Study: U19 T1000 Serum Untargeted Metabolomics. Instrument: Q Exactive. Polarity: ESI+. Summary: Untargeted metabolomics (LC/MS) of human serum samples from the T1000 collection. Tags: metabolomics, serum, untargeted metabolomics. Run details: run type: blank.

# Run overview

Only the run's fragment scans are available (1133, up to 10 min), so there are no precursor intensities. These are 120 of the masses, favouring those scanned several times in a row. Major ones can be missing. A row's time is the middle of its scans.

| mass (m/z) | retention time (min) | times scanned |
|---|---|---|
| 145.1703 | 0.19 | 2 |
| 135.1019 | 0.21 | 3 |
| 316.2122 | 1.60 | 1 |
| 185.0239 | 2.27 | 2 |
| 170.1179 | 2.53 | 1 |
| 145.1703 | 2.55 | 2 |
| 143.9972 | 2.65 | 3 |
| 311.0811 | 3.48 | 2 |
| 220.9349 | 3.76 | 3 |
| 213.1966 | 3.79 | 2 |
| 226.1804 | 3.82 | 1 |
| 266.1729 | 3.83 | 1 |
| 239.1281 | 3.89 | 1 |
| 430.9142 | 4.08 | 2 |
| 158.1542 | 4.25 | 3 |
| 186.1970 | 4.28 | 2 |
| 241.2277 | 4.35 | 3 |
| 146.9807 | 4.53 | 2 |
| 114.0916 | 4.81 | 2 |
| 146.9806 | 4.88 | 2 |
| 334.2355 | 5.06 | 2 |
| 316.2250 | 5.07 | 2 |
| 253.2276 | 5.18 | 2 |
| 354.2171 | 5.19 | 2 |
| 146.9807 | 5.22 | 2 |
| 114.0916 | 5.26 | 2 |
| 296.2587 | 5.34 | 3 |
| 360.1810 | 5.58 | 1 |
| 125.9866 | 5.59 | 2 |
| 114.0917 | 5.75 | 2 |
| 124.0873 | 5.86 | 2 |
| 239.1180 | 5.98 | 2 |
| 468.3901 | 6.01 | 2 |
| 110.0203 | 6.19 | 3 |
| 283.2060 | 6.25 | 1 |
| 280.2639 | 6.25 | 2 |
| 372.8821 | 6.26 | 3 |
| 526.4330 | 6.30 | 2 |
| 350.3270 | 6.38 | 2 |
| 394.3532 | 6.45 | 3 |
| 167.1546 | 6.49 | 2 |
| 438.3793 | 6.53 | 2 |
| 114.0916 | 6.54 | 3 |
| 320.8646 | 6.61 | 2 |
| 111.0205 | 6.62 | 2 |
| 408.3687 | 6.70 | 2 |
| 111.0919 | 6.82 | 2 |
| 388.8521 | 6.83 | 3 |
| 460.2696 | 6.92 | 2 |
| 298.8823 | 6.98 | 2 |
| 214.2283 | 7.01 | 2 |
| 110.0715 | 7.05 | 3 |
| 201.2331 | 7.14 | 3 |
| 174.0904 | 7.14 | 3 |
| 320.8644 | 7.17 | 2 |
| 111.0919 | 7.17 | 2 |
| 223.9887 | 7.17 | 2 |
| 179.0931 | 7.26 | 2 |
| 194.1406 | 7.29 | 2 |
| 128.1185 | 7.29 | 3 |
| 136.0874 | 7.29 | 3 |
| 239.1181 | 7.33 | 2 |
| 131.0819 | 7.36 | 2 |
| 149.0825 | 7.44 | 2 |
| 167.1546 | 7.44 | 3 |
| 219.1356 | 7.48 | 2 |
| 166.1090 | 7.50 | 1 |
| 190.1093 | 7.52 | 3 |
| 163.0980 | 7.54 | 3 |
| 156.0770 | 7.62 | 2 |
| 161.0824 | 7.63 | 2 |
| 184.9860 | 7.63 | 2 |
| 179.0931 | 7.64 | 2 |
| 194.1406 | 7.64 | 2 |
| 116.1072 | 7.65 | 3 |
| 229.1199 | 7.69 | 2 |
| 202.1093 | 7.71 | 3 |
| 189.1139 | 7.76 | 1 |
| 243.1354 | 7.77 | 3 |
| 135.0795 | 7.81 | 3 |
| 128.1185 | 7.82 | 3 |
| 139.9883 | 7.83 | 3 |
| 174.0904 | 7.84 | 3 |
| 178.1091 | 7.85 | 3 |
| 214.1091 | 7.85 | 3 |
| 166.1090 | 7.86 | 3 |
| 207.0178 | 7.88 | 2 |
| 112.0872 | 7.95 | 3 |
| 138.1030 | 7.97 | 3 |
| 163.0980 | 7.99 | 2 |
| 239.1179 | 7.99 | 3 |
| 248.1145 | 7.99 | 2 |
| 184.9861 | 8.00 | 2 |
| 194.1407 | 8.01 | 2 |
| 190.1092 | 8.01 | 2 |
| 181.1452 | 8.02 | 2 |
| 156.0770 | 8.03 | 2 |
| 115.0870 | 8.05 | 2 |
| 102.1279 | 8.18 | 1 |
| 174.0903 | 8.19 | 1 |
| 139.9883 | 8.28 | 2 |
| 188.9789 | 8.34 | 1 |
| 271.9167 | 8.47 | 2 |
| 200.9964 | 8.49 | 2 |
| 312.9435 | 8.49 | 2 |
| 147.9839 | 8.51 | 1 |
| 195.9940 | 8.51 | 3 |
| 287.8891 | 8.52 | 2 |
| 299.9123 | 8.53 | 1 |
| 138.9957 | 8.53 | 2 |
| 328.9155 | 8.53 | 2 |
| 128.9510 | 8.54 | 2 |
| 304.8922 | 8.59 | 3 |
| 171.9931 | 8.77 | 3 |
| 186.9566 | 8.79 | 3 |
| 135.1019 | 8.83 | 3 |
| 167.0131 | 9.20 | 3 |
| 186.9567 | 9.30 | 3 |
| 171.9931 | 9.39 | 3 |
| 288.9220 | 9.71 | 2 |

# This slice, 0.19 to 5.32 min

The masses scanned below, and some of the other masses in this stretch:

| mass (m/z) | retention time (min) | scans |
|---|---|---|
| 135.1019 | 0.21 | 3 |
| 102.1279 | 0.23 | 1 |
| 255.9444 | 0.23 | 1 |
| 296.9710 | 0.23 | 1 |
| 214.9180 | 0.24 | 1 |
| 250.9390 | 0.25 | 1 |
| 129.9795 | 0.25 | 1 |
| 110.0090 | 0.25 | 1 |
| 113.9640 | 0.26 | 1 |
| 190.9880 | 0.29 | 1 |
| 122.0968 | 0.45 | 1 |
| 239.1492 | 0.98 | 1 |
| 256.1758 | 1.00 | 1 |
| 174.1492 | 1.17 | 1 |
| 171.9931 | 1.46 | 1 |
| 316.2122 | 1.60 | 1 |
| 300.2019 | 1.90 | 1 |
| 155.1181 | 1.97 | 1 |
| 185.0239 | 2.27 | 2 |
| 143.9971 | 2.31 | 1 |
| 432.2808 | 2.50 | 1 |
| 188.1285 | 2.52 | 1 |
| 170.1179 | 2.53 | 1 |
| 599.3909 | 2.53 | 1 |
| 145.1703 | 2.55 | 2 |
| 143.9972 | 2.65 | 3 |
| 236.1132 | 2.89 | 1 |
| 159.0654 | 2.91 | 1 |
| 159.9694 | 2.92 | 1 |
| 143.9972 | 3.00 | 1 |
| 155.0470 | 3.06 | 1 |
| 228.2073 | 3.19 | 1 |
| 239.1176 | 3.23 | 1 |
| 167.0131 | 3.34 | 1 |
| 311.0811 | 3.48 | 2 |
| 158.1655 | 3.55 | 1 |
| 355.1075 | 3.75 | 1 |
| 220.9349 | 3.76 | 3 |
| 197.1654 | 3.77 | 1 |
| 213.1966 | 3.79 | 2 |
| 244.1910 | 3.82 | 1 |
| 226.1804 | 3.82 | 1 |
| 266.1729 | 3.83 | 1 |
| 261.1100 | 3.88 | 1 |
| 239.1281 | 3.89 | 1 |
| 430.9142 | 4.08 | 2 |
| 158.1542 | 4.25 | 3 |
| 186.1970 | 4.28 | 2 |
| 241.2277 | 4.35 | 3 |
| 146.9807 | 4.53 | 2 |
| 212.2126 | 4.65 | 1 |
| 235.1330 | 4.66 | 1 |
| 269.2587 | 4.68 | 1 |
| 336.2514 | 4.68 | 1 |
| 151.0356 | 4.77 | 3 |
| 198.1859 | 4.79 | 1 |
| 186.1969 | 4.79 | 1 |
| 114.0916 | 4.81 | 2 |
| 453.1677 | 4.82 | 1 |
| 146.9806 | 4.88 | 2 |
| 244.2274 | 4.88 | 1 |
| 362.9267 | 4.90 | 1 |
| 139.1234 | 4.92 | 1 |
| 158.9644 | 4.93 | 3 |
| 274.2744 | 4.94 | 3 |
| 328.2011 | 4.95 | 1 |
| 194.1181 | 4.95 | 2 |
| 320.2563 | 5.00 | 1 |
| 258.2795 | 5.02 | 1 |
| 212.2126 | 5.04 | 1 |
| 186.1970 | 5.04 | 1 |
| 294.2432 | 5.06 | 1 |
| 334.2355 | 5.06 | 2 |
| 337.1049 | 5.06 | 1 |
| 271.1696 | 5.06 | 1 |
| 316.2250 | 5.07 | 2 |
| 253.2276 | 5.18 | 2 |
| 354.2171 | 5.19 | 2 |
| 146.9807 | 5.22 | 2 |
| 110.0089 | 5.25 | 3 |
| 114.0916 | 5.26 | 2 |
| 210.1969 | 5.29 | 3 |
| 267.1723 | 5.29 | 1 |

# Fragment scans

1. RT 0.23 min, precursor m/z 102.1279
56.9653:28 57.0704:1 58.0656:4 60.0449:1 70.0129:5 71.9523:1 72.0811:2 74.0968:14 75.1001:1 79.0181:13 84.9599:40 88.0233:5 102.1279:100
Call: Ion formula C6H16N+; adduct and structure open.

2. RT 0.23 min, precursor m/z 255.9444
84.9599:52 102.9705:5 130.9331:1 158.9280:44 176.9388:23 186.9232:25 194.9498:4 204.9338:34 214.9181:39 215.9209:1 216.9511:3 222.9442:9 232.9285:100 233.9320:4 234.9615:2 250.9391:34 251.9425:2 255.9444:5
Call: Likely inorganic or metal-containing ion.

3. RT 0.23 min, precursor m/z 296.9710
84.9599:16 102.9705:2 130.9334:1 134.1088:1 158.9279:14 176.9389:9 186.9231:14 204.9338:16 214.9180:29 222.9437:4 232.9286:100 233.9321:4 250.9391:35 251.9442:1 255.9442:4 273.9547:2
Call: Likely inorganic or metal-containing ion.

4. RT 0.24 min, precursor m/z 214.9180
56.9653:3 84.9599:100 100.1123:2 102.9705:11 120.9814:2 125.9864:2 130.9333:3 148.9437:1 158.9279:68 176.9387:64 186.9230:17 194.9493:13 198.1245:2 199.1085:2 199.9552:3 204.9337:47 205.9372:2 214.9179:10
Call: Likely inorganic or metal-containing ion.

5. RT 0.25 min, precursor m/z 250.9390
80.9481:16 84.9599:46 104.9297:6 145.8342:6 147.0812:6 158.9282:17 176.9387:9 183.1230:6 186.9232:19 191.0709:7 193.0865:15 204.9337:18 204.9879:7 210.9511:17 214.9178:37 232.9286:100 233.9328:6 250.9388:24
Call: Losses from the precursor: H2O to 232.9286, 2 H2O to 214.9178, CH2O2 to 204.9337, CH2O2 + H2O to 186.9232.

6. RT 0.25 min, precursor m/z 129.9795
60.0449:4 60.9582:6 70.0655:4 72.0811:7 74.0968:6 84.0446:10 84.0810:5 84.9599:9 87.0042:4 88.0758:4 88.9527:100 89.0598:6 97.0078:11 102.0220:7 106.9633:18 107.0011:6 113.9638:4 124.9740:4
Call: Probably not a sample metabolite as such: nickel adduct ion, NiC3H6NO+.

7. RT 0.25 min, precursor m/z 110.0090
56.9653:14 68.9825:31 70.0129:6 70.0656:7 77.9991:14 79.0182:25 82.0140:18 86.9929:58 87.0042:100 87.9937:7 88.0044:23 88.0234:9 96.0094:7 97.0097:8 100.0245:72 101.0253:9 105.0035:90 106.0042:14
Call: Probably not a sample metabolite as such: magnesium adduct ion, MgC3H4NO2+.

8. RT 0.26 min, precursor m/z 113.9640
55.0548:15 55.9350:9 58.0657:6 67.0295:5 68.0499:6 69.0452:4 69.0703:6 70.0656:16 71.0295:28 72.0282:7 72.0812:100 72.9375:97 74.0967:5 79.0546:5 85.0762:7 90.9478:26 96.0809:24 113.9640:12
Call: Probably not a sample metabolite as such: iron adduct ion, FeC2H4NO+. This scan alone may not settle the call.

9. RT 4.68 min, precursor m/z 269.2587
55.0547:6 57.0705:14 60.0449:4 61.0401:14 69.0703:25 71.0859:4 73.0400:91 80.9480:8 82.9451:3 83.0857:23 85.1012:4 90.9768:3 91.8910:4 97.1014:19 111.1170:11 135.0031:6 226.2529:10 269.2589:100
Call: Likely formula C16H32N2O ([M+H]+, ion C16H33N2O+).
Assigned peaks: 55.0547 = C4H7+; 57.0705 = C4H9+; 60.0449 = C2H6NO+; 69.0703 = C5H9+; 73.0400 = C2H5N2O+ (C14H28 lost); 83.0857 = C6H11+ (C10H22N2O lost); 85.1012 = C6H13+ (C10H20N2O lost); 97.1014 = C7H13+ (C9H20N2O lost); 111.1170 = C8H15+ (C8H18N2O lost); 226.2529 = C15H32N+ (HNCO lost); 269.2589 = precursor

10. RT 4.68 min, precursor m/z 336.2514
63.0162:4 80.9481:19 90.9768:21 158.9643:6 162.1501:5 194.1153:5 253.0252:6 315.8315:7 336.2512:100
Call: Ion formula C18H35NNaO3+; adduct and structure open. This ion alone may not settle the call.

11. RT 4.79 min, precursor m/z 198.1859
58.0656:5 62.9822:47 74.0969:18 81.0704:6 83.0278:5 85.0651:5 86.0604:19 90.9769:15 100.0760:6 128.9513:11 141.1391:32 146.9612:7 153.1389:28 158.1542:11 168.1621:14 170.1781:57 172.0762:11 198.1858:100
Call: Tentative composition C12H24NO+. This spectrum alone may not be enough to confirm it. Much of the strong signal is not assigned to this ion.

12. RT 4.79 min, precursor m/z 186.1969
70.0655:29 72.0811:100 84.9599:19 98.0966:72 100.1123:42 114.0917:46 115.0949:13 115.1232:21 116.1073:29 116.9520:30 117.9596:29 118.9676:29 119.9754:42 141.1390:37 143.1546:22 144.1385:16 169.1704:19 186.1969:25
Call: Likely formula C10H23N3 ([M+H]+, ion C10H24N3+).
Assigned peaks: 70.0655 = C4H8N+ (C6H16N2 lost); 72.0811 = C4H10N+ (C6H14N2 lost); 98.0966 = C6H12N+ (C4H12N2 lost); 100.1123 = C6H14N+ (C4H10N2 lost); 115.1232 = C6H15N2+ (C4H9N lost); 141.1390 = C8H17N2+ (C2H7N lost); 143.1546 = C8H19N2+ (C2H5N lost); 169.1704 = C10H21N2+ (NH3 lost); 186.1969 = precursor

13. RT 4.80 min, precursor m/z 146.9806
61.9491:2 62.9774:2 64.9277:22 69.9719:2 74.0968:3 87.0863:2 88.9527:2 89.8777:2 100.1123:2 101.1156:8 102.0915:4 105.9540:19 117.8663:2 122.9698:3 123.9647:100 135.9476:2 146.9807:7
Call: Likely inorganic or metal-containing ion.

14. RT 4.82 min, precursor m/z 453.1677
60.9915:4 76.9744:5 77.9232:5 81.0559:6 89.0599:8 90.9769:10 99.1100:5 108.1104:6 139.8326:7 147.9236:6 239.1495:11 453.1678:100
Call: Tentative composition C24H30KO6+. This scan alone may not settle the call.

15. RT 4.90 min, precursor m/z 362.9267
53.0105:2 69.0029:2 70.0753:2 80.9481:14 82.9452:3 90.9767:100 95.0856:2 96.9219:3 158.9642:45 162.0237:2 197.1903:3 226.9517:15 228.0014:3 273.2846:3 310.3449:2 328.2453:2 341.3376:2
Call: Likely salt cluster ion.

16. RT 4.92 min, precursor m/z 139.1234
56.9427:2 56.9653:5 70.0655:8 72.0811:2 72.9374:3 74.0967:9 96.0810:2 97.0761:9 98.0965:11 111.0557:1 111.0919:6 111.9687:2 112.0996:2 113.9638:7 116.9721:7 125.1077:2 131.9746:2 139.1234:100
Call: Tentative composition C8H15N2+. This spectrum alone may not be enough to confirm it.
Assigned peaks: 70.0655 = C4H8N+ (C4H7N lost); 72.0811 = C4H10N+ (C4H5N lost); 74.0967 = C4H12N+ (C4H3N lost); 96.0810 = C6H10N+ (C2H5N lost); 97.0761 = C5H9N2+ (C3H6 lost); 98.0965 = C6H12N+ (C2H3N lost); 111.0919 = C6H11N2+ (C2H4 lost); 125.1077 = C7H13N2+ (CH2 lost); 139.1234 = precursor

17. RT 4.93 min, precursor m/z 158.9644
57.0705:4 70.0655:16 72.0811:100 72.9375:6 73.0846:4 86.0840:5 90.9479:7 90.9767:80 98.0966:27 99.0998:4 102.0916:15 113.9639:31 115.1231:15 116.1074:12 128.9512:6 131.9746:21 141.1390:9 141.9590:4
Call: Likely salt cluster ion. This scan alone may not settle the call.

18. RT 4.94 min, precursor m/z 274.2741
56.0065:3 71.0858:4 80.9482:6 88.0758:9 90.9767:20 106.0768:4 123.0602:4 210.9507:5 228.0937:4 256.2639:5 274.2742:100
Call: Ion formula C16H36NO2+; adduct and structure open. This scan alone may not settle the call.

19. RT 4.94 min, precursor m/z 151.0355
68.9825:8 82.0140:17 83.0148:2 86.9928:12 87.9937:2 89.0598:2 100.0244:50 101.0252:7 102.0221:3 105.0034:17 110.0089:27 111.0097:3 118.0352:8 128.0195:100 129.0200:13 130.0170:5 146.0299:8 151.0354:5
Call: Probably not a sample metabolite as such: magnesium adduct ion, MgC5H7N2O2+.

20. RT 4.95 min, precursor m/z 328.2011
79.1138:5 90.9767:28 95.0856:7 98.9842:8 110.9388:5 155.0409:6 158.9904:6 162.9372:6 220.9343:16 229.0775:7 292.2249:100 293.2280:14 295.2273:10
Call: Losses from the precursor: HCl to 292.2249. Low-mass fragments fit 95.0856 C7H11+.

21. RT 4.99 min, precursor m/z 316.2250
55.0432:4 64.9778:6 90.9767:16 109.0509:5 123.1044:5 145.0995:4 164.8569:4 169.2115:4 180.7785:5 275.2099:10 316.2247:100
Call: Ion formula C18H31NNaO2+; adduct and structure open. This ion alone may not settle the call.

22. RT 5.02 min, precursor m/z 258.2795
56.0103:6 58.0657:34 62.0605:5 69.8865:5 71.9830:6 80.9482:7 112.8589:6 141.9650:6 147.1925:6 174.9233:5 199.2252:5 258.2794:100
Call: Tentative composition C16H36NO+.

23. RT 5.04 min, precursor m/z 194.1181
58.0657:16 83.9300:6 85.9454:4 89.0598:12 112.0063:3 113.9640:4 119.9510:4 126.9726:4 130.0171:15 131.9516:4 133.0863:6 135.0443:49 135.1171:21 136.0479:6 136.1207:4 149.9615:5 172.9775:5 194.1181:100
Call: Ion formula C11H16NO2+; adduct and structure open. This scan alone may not settle the call.
Possible structures (probability): (3-carboxyphenyl)methyl-trimethylazanium, C[N+](C)(C)Cc1cccc(C(=O)O)c1 as [M]+ (0.20); (4-carboxyphenyl)methyl-trimethylazanium, C[N+](C)(C)Cc1ccc(C(=O)O)cc1 as [M]+ (0.15); 1,3-Benzodioxolylbutanamine, CCC(N)Cc1ccc2c(c1)OCO2 as [M+H]+ (0.10); not listed (0.55)
Assigned peaks: 58.0657 = C3H8N+ (C8H8O2 lost); 135.0443 = C8H7O2+ (C3H9N lost); 135.1171 = C10H15+ (CHNO2 lost); 194.1181 = precursor

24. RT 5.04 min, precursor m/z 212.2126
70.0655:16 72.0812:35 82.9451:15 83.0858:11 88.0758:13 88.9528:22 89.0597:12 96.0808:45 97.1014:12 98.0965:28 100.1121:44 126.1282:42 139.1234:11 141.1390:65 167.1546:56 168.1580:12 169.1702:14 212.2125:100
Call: Likely formula C12H25N3 ([M+H]+, ion C12H26N3+).
Assigned peaks: 70.0655 = C4H8N+ (C8H18N2 lost); 72.0812 = C4H10N+ (C8H16N2 lost); 83.0858 = C6H11+ (C6H15N3 lost); 96.0808 = C6H10N+ (C6H16N2 lost); 97.1014 = C7H13+ (C5H13N3 lost); 98.0965 = C6H12N+ (C6H14N2 lost); 100.1121 = C6H14N+ (C6H12N2 lost); 126.1282 = C8H16N+ (C4H10N2 lost); 139.1234 = C8H15N2+ (C4H11N lost); 141.1390 = C8H17N2+ (C4H9N lost); 167.1546 = C10H19N2+ (C2H7N lost); 169.1702 = C10H21N2+ (C2H5N lost); 212.2125 = precursor

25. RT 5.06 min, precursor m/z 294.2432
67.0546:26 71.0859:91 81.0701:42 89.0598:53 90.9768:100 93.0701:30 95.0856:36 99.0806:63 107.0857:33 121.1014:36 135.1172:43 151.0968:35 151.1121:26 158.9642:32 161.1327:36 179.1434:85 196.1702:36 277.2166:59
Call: Ion formula C18H32NO2+; adduct and structure open.
Assigned peaks: 67.0546 = C5H7+; 71.0859 = C5H11+; 81.0701 = C6H9+; 93.0701 = C7H9+; 95.0856 = C7H11+ (C11H21NO2 lost); 99.0806 = C6H11O+ (C12H21NO lost); 107.0857 = C8H11+ (C10H21NO2 lost); 121.1014 = C9H13+ (C9H19NO2 lost); 135.1172 = C10H15+ (C8H17NO2 lost); 151.1121 = C10H15O+ (C8H17NO lost); 161.1327 = C12H17+ (C6H15NO2 lost); 179.1434 = C12H19O+ (C6H13NO lost); 196.1702 = C12H22NO+ (C6H10O lost); 277.2166 = C18H29O2+ (NH3 lost)

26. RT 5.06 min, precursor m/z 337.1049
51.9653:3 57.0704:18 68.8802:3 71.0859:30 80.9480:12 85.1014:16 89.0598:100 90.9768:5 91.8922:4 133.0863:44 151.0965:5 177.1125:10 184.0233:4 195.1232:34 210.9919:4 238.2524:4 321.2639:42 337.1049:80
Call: Tentative composition C18H18NaO5+. This ion alone may not settle the call.
Assigned peaks: 57.0704 = C4H9+; 71.0859 = C5H11+; 85.1014 = C6H13+; 337.1049 = precursor

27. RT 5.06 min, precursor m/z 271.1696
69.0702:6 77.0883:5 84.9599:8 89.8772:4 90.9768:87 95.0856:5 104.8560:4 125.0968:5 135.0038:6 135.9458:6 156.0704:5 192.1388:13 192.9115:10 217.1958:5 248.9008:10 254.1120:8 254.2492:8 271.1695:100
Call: Tentative composition C18H23O2+. This spectrum alone may not be enough to confirm it. Much of the strong signal is not assigned to this ion.

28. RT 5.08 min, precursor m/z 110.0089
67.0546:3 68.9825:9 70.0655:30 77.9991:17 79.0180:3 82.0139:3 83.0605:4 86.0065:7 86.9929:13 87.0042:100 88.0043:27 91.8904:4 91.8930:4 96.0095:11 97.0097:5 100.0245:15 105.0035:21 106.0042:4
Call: Probably not a sample metabolite as such: magnesium adduct ion, MgC3H4NO2+.

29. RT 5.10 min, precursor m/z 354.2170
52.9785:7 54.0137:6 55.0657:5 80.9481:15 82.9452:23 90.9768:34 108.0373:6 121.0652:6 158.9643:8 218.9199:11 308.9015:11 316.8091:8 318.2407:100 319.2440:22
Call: Losses from the precursor: HCl to 318.2407. Low-mass fragments fit 121.0652 C8H9O+.

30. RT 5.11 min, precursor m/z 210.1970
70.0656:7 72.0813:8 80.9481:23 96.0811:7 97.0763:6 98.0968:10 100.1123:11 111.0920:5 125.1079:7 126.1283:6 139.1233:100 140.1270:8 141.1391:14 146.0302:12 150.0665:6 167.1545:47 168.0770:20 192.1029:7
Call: Tentative composition C12H24N3+.
Assigned peaks: 70.0656 = C4H8N+ (C8H16N2 lost); 72.0813 = C4H10N+ (C8H14N2 lost); 96.0811 = C6H10N+ (C6H14N2 lost); 97.0763 = C5H9N2+ (C7H15N lost); 98.0968 = C6H12N+ (C6H12N2 lost); 100.1123 = C6H14N+ (C6H10N2 lost); 111.0920 = C6H11N2+ (C6H13N lost); 125.1079 = C7H13N2+ (C5H11N lost); 126.1283 = C8H16N+ (C4H8N2 lost); 139.1233 = C8H15N2+ (C4H9N lost); 141.1391 = C8H17N2+ (C4H7N lost); 167.1545 = C10H19N2+ (C2H5N lost)

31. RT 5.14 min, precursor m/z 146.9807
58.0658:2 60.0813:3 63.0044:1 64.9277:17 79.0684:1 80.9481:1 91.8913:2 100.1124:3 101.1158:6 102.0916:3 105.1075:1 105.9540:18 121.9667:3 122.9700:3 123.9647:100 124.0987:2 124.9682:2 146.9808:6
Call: Likely inorganic or metal-containing ion.

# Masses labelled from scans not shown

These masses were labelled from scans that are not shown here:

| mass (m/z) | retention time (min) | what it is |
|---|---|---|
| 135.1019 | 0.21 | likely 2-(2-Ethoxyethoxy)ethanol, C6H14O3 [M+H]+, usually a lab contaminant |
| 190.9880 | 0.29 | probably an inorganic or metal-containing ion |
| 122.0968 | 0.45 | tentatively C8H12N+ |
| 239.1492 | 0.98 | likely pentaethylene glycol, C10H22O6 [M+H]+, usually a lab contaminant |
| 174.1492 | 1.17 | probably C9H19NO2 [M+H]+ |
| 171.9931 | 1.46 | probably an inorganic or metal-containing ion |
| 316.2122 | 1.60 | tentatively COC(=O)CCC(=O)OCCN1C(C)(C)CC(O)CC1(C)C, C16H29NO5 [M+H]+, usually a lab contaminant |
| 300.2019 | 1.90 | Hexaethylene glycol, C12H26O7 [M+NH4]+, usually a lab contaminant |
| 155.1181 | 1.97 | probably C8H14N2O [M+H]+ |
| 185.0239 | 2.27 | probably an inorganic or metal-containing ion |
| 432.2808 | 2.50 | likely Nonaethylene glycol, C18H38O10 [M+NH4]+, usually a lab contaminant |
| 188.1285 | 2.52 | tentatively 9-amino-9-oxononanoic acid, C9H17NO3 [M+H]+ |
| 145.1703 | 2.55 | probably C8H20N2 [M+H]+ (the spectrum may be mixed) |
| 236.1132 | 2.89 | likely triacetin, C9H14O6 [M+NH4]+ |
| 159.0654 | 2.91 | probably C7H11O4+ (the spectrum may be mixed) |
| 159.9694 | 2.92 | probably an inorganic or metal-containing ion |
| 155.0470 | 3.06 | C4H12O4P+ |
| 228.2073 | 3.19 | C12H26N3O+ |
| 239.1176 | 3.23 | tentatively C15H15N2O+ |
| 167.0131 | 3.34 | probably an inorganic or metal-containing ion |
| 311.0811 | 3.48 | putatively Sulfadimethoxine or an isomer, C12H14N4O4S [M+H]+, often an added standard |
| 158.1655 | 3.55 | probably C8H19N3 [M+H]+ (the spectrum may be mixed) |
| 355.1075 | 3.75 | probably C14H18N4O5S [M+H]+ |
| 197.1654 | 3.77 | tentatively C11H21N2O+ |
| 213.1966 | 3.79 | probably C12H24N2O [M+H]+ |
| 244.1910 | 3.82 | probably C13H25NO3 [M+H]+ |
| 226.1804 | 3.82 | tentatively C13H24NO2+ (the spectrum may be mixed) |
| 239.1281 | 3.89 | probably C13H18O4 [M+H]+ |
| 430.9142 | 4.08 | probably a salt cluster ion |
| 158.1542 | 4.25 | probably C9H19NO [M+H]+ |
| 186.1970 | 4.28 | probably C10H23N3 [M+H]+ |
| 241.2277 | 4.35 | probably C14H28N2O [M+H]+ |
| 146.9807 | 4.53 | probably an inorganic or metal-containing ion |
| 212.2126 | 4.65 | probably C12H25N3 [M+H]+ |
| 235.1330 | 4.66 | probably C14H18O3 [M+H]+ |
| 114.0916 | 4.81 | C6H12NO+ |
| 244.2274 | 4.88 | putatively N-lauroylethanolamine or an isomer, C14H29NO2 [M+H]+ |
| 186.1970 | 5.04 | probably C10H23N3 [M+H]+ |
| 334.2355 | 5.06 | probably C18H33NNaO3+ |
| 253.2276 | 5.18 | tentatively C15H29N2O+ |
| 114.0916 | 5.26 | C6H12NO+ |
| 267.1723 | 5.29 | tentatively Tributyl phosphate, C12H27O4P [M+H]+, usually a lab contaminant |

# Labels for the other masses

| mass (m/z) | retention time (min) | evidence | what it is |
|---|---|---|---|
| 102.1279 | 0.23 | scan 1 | probably C6H16N+ |
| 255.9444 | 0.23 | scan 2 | probably an inorganic or metal-containing ion |
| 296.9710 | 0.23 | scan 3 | probably an inorganic or metal-containing ion |
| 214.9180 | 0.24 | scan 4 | probably an inorganic or metal-containing ion |
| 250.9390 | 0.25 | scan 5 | no label |
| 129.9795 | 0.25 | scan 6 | probably a nickel adduct ion |
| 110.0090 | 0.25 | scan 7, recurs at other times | probably a magnesium adduct ion (perhaps background, or a peak's tail) |
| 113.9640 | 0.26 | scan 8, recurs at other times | probably an iron adduct ion (perhaps background, or a peak's tail) |
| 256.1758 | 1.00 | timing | probably [M+NH4]+ of the molecule that gives 239.1492 (likely pentaethylene glycol), usually a lab contaminant |
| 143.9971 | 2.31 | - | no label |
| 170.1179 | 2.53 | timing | probably [M+H-H2O]+ of the molecule that gives 188.1285 (tentatively 9-amino-9-oxononanoic acid) |
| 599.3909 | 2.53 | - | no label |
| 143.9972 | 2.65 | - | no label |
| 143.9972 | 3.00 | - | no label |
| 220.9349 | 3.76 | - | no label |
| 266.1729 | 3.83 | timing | probably [M+Na]+ of the molecule that gives 244.1910 (C13H25NO3) |
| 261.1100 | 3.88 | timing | probably [M+Na]+ of the molecule that gives 239.1281 (C13H18O4) |
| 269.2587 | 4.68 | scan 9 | probably C16H32N2O [M+H]+ |
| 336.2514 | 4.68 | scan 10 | probably C18H35NNaO3+ |
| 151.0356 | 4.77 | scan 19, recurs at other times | probably a magnesium adduct ion (perhaps background, or a peak's tail) |
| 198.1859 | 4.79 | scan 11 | tentatively C12H24NO+ (the spectrum may be mixed) |
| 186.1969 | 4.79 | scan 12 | probably C10H23N3 [M+H]+ |
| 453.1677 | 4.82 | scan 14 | tentatively C24H30KO6+ |
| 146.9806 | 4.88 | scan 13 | probably an inorganic or metal-containing ion |
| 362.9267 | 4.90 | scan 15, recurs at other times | probably a salt cluster ion (perhaps background, or a peak's tail) |
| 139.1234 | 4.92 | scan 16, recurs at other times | tentatively C8H15N2+ (perhaps background, or a peak's tail) |
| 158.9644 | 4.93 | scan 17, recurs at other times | probably a salt cluster ion (perhaps background, or a peak's tail) |
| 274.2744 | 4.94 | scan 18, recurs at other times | probably C16H36NO2+ (perhaps background, or a peak's tail) |
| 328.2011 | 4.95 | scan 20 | no label |
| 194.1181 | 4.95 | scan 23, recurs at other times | probably C11H16NO2+ (perhaps background, or a peak's tail) |
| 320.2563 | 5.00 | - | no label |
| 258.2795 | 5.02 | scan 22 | tentatively C16H36NO+ |
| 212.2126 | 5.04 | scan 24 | probably C12H25N3 [M+H]+ |
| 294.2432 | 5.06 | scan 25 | C18H32NO2+ |
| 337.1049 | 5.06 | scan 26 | tentatively C18H18NaO5+ |
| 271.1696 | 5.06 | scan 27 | tentatively C18H23O2+ (the spectrum may be mixed) |
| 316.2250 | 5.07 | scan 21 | probably C18H31NNaO2+ |
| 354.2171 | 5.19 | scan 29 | no label |
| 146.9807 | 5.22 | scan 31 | probably an inorganic or metal-containing ion |
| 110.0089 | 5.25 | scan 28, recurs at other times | probably a magnesium adduct ion (perhaps background, or a peak's tail) |
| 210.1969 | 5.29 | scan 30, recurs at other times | tentatively C12H24N3+ (perhaps background, or a peak's tail) |

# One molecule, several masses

- At 0.98 min, 2 masses probably come from one molecule, likely pentaethylene glycol (C10H22O6), usually a lab contaminant: 239.1492 [M+H]+ and 256.1758 [M+NH4]+.
- At 2.52 min, 2 masses probably come from one molecule, tentatively 9-amino-9-oxononanoic acid (C9H17NO3): 188.1285 [M+H]+ and 170.1179 [M+H-H2O]+.
- At 3.82 min, 2 masses probably come from one molecule, C13H25NO3: 244.1910 [M+H]+ and 266.1729 [M+Na]+.
- At 3.89 min, 2 masses probably come from one molecule, C13H18O4: 239.1281 [M+H]+ and 261.1100 [M+Na]+.